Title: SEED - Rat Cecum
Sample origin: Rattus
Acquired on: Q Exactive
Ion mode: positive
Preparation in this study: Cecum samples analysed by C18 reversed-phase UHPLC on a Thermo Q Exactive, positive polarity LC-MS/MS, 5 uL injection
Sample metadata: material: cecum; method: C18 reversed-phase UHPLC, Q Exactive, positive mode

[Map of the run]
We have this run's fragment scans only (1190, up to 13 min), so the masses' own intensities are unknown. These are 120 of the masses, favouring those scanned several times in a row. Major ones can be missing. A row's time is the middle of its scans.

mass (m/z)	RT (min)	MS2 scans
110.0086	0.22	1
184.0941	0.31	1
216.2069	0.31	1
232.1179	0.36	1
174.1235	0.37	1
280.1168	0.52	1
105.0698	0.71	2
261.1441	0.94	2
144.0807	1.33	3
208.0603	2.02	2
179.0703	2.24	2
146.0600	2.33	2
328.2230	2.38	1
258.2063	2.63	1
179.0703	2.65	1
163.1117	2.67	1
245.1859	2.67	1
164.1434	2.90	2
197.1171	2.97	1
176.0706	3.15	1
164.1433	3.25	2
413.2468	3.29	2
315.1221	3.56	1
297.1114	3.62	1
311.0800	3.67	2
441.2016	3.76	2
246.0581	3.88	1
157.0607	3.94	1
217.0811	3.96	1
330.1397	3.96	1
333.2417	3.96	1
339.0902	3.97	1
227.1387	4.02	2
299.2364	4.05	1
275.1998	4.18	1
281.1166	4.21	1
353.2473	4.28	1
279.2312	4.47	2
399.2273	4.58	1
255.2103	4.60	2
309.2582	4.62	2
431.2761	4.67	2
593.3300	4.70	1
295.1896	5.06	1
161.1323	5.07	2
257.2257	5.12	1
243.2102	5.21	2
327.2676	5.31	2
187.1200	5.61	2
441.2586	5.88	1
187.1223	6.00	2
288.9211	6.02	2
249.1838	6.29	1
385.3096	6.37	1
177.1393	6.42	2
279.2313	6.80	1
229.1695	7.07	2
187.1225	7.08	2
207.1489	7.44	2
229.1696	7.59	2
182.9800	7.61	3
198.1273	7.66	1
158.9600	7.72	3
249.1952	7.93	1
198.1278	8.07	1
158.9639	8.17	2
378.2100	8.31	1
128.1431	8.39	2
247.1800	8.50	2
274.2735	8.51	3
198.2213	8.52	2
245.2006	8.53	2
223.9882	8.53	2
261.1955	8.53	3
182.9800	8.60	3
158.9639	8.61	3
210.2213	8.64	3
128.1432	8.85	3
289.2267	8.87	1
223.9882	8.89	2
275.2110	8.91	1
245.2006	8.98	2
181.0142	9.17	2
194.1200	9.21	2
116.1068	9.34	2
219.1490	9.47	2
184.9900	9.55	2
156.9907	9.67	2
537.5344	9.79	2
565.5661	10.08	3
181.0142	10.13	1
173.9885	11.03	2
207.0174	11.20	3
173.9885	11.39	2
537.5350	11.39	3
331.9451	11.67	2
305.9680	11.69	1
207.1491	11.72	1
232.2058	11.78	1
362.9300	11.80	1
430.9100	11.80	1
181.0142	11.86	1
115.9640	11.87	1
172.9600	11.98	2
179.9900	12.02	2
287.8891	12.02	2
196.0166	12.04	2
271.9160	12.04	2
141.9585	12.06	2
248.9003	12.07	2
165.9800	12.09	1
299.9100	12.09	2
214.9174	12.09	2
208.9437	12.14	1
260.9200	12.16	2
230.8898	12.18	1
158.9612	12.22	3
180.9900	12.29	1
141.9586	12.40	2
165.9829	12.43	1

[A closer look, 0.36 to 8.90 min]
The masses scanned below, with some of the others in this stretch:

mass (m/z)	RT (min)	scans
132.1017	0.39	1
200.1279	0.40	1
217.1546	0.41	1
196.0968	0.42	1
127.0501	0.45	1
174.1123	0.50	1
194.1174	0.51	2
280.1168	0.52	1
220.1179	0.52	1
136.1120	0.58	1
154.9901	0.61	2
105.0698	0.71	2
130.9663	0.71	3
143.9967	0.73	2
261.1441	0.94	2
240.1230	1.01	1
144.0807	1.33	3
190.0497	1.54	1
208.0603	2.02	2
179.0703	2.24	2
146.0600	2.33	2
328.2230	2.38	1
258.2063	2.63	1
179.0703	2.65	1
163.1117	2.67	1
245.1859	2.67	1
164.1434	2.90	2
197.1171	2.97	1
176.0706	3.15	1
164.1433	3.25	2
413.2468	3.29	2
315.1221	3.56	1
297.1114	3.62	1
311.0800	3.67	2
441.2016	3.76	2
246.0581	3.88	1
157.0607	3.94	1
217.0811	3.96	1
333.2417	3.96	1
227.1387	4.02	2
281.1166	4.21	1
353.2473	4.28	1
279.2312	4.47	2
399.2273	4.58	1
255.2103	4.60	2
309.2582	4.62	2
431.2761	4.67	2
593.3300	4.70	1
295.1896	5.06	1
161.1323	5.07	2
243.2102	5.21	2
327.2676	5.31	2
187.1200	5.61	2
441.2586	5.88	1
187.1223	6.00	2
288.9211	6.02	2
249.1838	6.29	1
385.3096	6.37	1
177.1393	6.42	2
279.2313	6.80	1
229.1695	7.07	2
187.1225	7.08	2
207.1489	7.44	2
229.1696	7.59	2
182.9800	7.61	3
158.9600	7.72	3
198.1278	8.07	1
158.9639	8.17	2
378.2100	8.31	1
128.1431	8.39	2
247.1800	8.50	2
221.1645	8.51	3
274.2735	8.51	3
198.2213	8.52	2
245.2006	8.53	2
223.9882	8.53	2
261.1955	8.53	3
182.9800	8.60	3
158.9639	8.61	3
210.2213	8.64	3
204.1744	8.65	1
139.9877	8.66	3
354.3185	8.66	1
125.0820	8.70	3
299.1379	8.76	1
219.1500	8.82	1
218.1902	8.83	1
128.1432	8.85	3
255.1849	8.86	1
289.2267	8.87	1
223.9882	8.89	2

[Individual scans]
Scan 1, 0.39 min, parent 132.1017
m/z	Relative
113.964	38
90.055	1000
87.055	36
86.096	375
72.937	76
Fragment formulas: 90.055 C3H8NO2+, 86.096 C5H12N+. Likely formula C6H13NO2 ([M+H]+, ion C6H14NO2+). (p = 0.97). Likely class: Carboxylic acids and derivatives.
Possible structures for C6H13NO2 [M+H]+ (probability):
0.05 2-(propan-2-ylamino)propanoic acid, CC(C)NC(C)C(=O)O
0.05 Leucine, CC(C)CC(N)C(=O)O
0.90 something else

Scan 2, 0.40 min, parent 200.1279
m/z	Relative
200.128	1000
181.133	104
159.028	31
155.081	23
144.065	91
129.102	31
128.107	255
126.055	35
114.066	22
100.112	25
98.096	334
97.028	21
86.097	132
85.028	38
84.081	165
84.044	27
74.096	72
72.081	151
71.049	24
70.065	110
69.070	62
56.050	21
Assigned product ions: 128.107 C7H14NO+, 98.096 C6H12N+. Ion formula C10H18NO3+; adduct and structure open. (p = 0.98)

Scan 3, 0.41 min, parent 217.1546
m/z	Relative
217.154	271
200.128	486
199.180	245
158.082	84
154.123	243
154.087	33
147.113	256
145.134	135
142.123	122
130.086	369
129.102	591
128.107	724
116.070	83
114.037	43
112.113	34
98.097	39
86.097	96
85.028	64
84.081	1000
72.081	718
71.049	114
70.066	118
Mass differences fit NH3 to 200.128, C2H5NO2 to 142.123. Peaks explained: 128.107 C7H14NO+, 84.081 C5H10N+. [M+H]+ of C10H20N2O3; best candidate, uncertain: Lys-C4:0, CCCC(=O)NC(CCCCN)C(=O)O. (p = 0.56). Likely class: Carboxylic acids and derivatives.
Possible structures for C10H20N2O3 [M+H]+ (probability):
0.56 Lys-C4:0, CCCC(=O)NC(CCCCN)C(=O)O
0.04 C4:0 N-Acyl Lysine, CCCC(=O)NCCCCC(N)C(=O)O
0.40 something else

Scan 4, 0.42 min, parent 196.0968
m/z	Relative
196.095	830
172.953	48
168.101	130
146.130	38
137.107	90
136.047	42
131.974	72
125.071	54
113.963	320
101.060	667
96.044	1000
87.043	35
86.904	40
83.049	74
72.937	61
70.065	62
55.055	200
Assigned product ions: 101.060 C5H9O2+, 96.044 C5H6NO+, 55.055 C4H7+. Ion formula C10H14NO3+; adduct and structure open. (p = 0.99).
Possible structures for C10H13NO3 [M+H]+ (probability):
0.07 5-(4-oxo-1-pyridinyl)pentanoic acid, O=C(O)CCCCn1ccc(=O)cc1
0.03 O=C([O-])CCCC[n+]1cccc(O)c1 (in silico)
0.90 something else

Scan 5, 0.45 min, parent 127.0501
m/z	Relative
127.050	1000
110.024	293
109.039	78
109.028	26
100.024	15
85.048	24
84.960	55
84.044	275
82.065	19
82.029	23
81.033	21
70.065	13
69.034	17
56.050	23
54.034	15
Peaks explained: 110.024 C5H4NO2+, 109.039 C5H5N2O+, 84.044 C4H6NO+, 56.050 C3H6N+. Level 3: C5H6N2O2 | [M+H]+ | Thymine or isomer | c1nc(O)nc(O)c1C. Class: Diazines.

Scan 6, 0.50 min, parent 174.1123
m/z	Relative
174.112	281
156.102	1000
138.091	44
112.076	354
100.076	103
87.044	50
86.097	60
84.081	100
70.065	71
Peaks explained: 156.102 C8H14NO2+, 112.076 C6H10NO+, 100.076 C5H10NO+, 84.081 C5H10N+. Likely formula C8H15NO3 ([M+H]+, ion C8H16NO3+). (p = 0.97)

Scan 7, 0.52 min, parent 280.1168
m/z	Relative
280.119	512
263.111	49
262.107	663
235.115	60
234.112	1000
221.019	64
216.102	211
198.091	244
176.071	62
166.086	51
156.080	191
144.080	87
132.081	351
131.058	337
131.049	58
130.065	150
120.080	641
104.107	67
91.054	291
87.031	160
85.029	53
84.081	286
Peaks explained: 262.107 C14H16NO4+, 234.112 C13H16NO3+, 120.080 C8H10N+. Ion formula C14H18NO5+; adduct and structure open. (p = 0.99). Likely class: Carboxylic acids and derivatives.
Possible structures for C14H19NO6 [M+H-H2O]+ (probability):
0.27 O=C(O)C(Cc1ccccc1)NCC(=O)C(O)C(O)CO
0.11 O=C(O)C(Cc1ccccc1)NCC1(O)OCC(O)C1O
0.62 something else

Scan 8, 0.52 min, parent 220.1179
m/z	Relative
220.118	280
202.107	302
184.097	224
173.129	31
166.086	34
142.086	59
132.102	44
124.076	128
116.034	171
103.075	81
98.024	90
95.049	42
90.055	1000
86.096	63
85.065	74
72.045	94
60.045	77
Assigned ions: 202.107 C9H16NO4+, 184.097 C9H14NO3+, 116.034 C4H6NO3+, 90.055 C3H8NO2+. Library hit: pantothenic acid; C9H17NO5; [M+H]+; CC(C)(CO)C(O)C(=O)NCCC(=O)O. Compound class: Organic oxygen compounds > Organooxygen compounds.

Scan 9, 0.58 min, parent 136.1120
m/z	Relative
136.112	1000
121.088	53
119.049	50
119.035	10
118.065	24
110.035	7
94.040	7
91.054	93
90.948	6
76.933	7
Ion formula C9H14N+; adduct and structure open. (p = 1.00)

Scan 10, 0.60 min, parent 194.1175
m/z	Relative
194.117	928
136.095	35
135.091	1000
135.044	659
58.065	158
Mass differences fit C3H9N to 135.044. Peaks explained: 135.044 C8H7O2+, 58.065 C3H8N+. Ion formula probably C11H16NO2+.

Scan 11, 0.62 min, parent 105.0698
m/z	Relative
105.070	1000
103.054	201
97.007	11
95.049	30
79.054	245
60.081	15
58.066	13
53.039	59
Assigned product ions: 79.054 C6H7+, 53.039 C4H5+. Ion formula C8H9+; adduct and structure open. (p = 1.00)

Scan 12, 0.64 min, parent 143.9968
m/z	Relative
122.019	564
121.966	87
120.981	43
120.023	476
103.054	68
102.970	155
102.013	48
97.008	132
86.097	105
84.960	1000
Likely inorganic or metal-containing ion. This scan alone may not settle the call. (p = 0.78)

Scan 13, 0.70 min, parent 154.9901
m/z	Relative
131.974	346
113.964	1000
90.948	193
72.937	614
Likely inorganic or metal-containing ion. (p = 0.80)

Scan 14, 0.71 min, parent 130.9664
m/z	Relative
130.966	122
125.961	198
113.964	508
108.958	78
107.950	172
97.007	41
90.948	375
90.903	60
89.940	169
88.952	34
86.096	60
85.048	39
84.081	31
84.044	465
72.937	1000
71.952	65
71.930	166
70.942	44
Likely inorganic or metal-containing ion. (p = 0.80)

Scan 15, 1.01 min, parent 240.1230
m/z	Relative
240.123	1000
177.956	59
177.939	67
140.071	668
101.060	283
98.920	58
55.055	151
Fragments: 140.071 C7H10NO2+, 101.060 C5H9O2+, 55.055 C4H7+. Ion formula C12H18NO4+; adduct and structure open. (p = 0.99).
Possible structures for C12H17NO4 [M+H]+ (probability):
0.17 CCc1c(O)c(=O)ccn1CCCCC(=O)O (in silico)
0.83 something else

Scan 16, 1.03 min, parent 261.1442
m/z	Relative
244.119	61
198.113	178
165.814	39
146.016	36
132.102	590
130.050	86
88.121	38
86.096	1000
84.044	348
C11H20N2O5, seen as [M+H]+. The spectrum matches gamma-Glutamylleucine, CC(C)CC(NC(=O)CCC(N)C(=O)O)C(=O)O (MSI level 2). Stereochemistry is not determined. Compound class: Organic acids and derivatives > Carboxylic acids and derivatives.

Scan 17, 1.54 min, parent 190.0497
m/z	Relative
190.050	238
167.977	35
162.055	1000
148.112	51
Likely formula C10H7NO3 ([M+H]+, ion C10H8NO3+). (p = 0.93).
Possible structures for C10H7NO3 [M+H]+ (probability):
0.38 Kynurenic acid, O=C(O)c1cc(=O)c2ccccc2[nH]1
0.05 (8-hydroxyquinolin-2-yl) formate, O=COc1ccc2cccc(O)c2n1
0.05 8-hydroxy-2-methylquinoline-5,6-dione, Cc1ccc2c(n1)C(O)=CC(=O)C2=O
0.52 something else

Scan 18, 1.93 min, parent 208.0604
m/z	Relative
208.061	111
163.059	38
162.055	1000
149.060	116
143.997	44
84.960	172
Fragments: 162.055 C9H8NO2+, 149.060 C9H9O2+. Likely formula C10H9NO4 ([M+H]+, ion C10H10NO4+). (p = 0.92)

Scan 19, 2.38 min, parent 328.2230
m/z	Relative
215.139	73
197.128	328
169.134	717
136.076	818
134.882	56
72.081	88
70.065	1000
Peaks explained: 169.134 C9H17N2O+, 136.076 C8H10NO+, 70.065 C4H8N+. Likely formula C16H29N3O4 ([M+H]+, ion C16H30N3O4+). (p = 0.99).
Possible structures for C16H29N3O4 [M+H]+ (probability):
0.08 Pro-Val-Ile, CCC(C)C(NC(=O)C(NC(=O)C1CCCN1)C(C)C)C(=O)O
0.05 Diprotin B, CC(C)CC(NC(=O)C1CCCN1C(=O)C(N)C(C)C)C(=O)O
0.87 something else

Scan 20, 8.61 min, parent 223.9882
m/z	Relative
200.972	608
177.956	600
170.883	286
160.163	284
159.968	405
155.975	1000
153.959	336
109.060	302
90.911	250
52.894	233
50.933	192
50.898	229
Likely inorganic or metal-containing ion. (p = 0.65)

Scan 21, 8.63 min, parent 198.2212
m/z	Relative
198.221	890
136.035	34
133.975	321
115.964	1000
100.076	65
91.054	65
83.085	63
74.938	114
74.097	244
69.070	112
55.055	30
Assigned ions: 83.085 C6H11+, 74.097 C4H12N+, 69.070 C5H9+. Likely formula C13H27N ([M+H]+, ion C13H28N+).

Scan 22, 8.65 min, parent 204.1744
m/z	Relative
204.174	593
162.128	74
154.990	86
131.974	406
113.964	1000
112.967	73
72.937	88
Ion formula probably C14H22N+. This spectrum alone may not be enough to confirm it. Some main peaks are unassigned, so the spectrum may be mixed.

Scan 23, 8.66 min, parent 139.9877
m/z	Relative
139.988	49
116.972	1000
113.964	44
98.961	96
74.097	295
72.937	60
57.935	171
Likely inorganic or metal-containing ion. (p = 0.80)

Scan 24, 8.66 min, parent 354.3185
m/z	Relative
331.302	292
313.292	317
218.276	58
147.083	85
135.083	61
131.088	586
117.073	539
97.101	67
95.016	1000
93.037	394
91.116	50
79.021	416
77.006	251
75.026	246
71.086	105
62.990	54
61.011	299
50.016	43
Fragments with one fitting formula: 97.101 C7H13+, 71.086 C5H11+. No confident formula. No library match.

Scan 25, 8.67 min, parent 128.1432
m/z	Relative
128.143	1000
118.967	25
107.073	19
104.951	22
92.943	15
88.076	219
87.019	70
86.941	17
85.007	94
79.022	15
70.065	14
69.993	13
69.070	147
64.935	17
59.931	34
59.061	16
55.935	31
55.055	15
Mass differences fit C3H9N to 69.070. Fragments: 69.070 C5H9+, 55.055 C4H7+. Ion formula C8H18N+; adduct and structure open.

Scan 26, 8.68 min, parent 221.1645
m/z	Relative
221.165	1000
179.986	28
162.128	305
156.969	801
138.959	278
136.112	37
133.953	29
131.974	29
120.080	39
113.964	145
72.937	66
Likely inorganic or metal-containing ion. (p = 0.80)

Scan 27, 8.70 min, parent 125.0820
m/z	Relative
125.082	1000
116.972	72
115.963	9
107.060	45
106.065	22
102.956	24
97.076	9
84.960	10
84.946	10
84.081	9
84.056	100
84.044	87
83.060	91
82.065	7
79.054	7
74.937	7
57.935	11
Assigned ions: 84.056 C3H6N3+, 83.060 C4H7N2+. Ion formula probably C5H9N4+.

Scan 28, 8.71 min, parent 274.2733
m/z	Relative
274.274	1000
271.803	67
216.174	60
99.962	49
Ion formula probably C16H36NO2+.

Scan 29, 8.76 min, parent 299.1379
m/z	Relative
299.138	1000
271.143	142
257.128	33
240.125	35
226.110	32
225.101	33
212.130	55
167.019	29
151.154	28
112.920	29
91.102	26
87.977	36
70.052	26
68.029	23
Mass differences fit CO to 271.143, C2H2O to 257.128. Ion formula probably C17H19N2O3+. This scan alone may not settle the call. (p = 0.75)

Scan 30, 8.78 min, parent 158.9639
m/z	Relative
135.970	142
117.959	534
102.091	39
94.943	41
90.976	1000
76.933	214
Likely salt cluster ion. (p = 0.80)

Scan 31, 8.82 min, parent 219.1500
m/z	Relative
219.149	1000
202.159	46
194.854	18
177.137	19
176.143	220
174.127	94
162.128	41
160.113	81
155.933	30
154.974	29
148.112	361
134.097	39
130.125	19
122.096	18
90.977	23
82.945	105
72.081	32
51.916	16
Mass differences fit HNCO to 176.143, CH3NO to 174.127. Peaks explained: 176.143 C12H18N+, 148.112 C10H14N+. Likely formula C13H18N2O ([M+H]+, ion C13H19N2O+). (p = 0.83)

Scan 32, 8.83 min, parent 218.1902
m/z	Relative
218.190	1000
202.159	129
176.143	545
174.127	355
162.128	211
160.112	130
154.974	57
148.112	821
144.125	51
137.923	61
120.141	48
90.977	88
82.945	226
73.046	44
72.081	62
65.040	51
Likely inorganic or metal-containing ion. This scan alone may not settle the call. (p = 0.78)

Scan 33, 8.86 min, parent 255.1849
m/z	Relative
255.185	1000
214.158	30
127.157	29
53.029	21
Ion formula probably C17H23N2+.

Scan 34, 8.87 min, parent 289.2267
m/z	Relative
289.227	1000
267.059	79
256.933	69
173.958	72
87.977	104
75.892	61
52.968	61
Ion formula probably C18H29N2O+. This scan alone may not settle the call.

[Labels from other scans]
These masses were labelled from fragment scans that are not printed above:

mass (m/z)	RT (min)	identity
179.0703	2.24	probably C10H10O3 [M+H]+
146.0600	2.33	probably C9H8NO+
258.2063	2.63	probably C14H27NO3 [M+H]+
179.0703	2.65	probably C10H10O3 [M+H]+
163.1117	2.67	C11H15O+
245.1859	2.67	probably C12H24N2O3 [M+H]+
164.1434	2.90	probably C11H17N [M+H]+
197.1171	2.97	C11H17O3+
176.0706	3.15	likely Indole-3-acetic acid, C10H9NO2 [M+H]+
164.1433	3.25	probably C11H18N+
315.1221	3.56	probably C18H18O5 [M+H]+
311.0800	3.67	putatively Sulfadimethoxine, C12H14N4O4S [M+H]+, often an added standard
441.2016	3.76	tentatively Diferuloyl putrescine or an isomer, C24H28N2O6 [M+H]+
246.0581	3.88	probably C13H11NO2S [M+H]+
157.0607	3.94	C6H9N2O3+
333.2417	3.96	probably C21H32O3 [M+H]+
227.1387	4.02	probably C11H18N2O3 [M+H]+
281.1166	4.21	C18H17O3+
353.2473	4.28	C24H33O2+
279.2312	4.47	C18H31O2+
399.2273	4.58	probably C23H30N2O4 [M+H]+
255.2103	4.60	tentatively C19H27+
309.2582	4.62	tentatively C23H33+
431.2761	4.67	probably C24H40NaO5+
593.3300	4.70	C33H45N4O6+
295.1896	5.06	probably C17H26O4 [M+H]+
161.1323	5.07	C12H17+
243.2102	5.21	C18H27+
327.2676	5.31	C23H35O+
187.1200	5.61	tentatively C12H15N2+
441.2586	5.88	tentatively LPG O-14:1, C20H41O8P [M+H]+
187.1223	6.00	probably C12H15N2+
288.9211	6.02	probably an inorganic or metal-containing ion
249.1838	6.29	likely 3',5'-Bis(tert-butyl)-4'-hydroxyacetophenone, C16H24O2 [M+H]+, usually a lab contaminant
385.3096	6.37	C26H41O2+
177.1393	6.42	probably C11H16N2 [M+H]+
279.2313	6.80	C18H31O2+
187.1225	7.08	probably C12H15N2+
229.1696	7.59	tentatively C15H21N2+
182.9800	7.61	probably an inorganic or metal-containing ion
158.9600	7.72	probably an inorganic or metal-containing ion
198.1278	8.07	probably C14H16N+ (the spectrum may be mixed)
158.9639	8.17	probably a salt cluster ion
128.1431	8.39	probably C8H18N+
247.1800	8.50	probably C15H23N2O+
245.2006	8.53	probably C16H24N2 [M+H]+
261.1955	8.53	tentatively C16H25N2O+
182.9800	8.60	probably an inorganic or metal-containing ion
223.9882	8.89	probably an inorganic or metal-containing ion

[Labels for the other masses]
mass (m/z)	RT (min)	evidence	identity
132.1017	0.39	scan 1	probably C6H13NO2 [M+H]+
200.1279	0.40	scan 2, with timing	probably [M+H-NH3]+ of the molecule that gives 217.1546 (tentatively Lys-C4:0)
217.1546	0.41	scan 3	tentatively Lys-C4:0, C10H20N2O3 [M+H]+
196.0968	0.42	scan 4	C10H14NO3+
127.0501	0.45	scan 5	tentatively Thymine or an isomer, C5H6N2O2 [M+H]+
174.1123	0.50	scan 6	probably C8H15NO3 [M+H]+
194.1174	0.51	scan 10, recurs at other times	tentatively C11H16NO2+ (perhaps background, or a peak's tail)
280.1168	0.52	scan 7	C14H18NO5+
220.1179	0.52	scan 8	putatively pantothenic acid, C9H17NO5 [M+H]+
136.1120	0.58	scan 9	C9H14N+
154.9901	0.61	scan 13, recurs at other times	probably an inorganic or metal-containing ion (perhaps background, or a peak's tail)
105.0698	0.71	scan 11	C8H9+
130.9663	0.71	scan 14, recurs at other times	probably an inorganic or metal-containing ion (perhaps background, or a peak's tail)
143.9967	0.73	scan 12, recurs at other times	probably an inorganic or metal-containing ion (perhaps background, or a peak's tail)
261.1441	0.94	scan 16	putatively gamma-Glutamylleucine or an isomer, C11H20N2O5 [M+H]+
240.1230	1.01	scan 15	C12H18NO4+
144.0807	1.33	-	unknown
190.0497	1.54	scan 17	probably C10H7NO3 [M+H]+
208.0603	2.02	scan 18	probably C10H9NO4 [M+H]+
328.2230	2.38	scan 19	probably C16H29N3O4 [M+H]+
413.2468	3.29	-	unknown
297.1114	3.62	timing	probably [M+H-H2O]+ of the molecule that gives 315.1221 (C18H18O5)
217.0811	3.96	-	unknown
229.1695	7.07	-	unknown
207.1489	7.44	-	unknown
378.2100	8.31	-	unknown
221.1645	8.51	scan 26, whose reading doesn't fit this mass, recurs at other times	unknown (perhaps background, or a peak's tail)
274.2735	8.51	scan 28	tentatively C16H36NO2+
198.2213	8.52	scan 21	probably C13H27N [M+H]+
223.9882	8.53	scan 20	probably an inorganic or metal-containing ion
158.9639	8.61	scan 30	probably a salt cluster ion
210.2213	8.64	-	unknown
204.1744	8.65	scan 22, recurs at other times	tentatively C14H22N+ (the spectrum may be mixed) (perhaps background, or a peak's tail)
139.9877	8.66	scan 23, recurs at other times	probably an inorganic or metal-containing ion (perhaps background, or a peak's tail)
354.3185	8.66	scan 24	unknown
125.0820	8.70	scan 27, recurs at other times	tentatively C5H9N4+ (perhaps background, or a peak's tail)
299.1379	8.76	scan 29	tentatively C17H19N2O3+
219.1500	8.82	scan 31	probably C13H18N2O [M+H]+
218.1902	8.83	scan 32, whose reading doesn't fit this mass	unknown
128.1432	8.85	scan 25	probably C8H18N+
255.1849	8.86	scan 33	tentatively C17H23N2+
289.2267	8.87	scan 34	tentatively C18H29N2O+

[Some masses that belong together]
- At 0.41 min, 2 masses probably come from one molecule, tentatively Lys-C4:0 (C10H20N2O3): 217.1546 [M+H]+ and 200.1279 [M+H-NH3]+.
- At 3.56 min, 2 masses probably come from one molecule, C18H18O5: 315.1221 [M+H]+ and 297.1114 [M+H-H2O]+.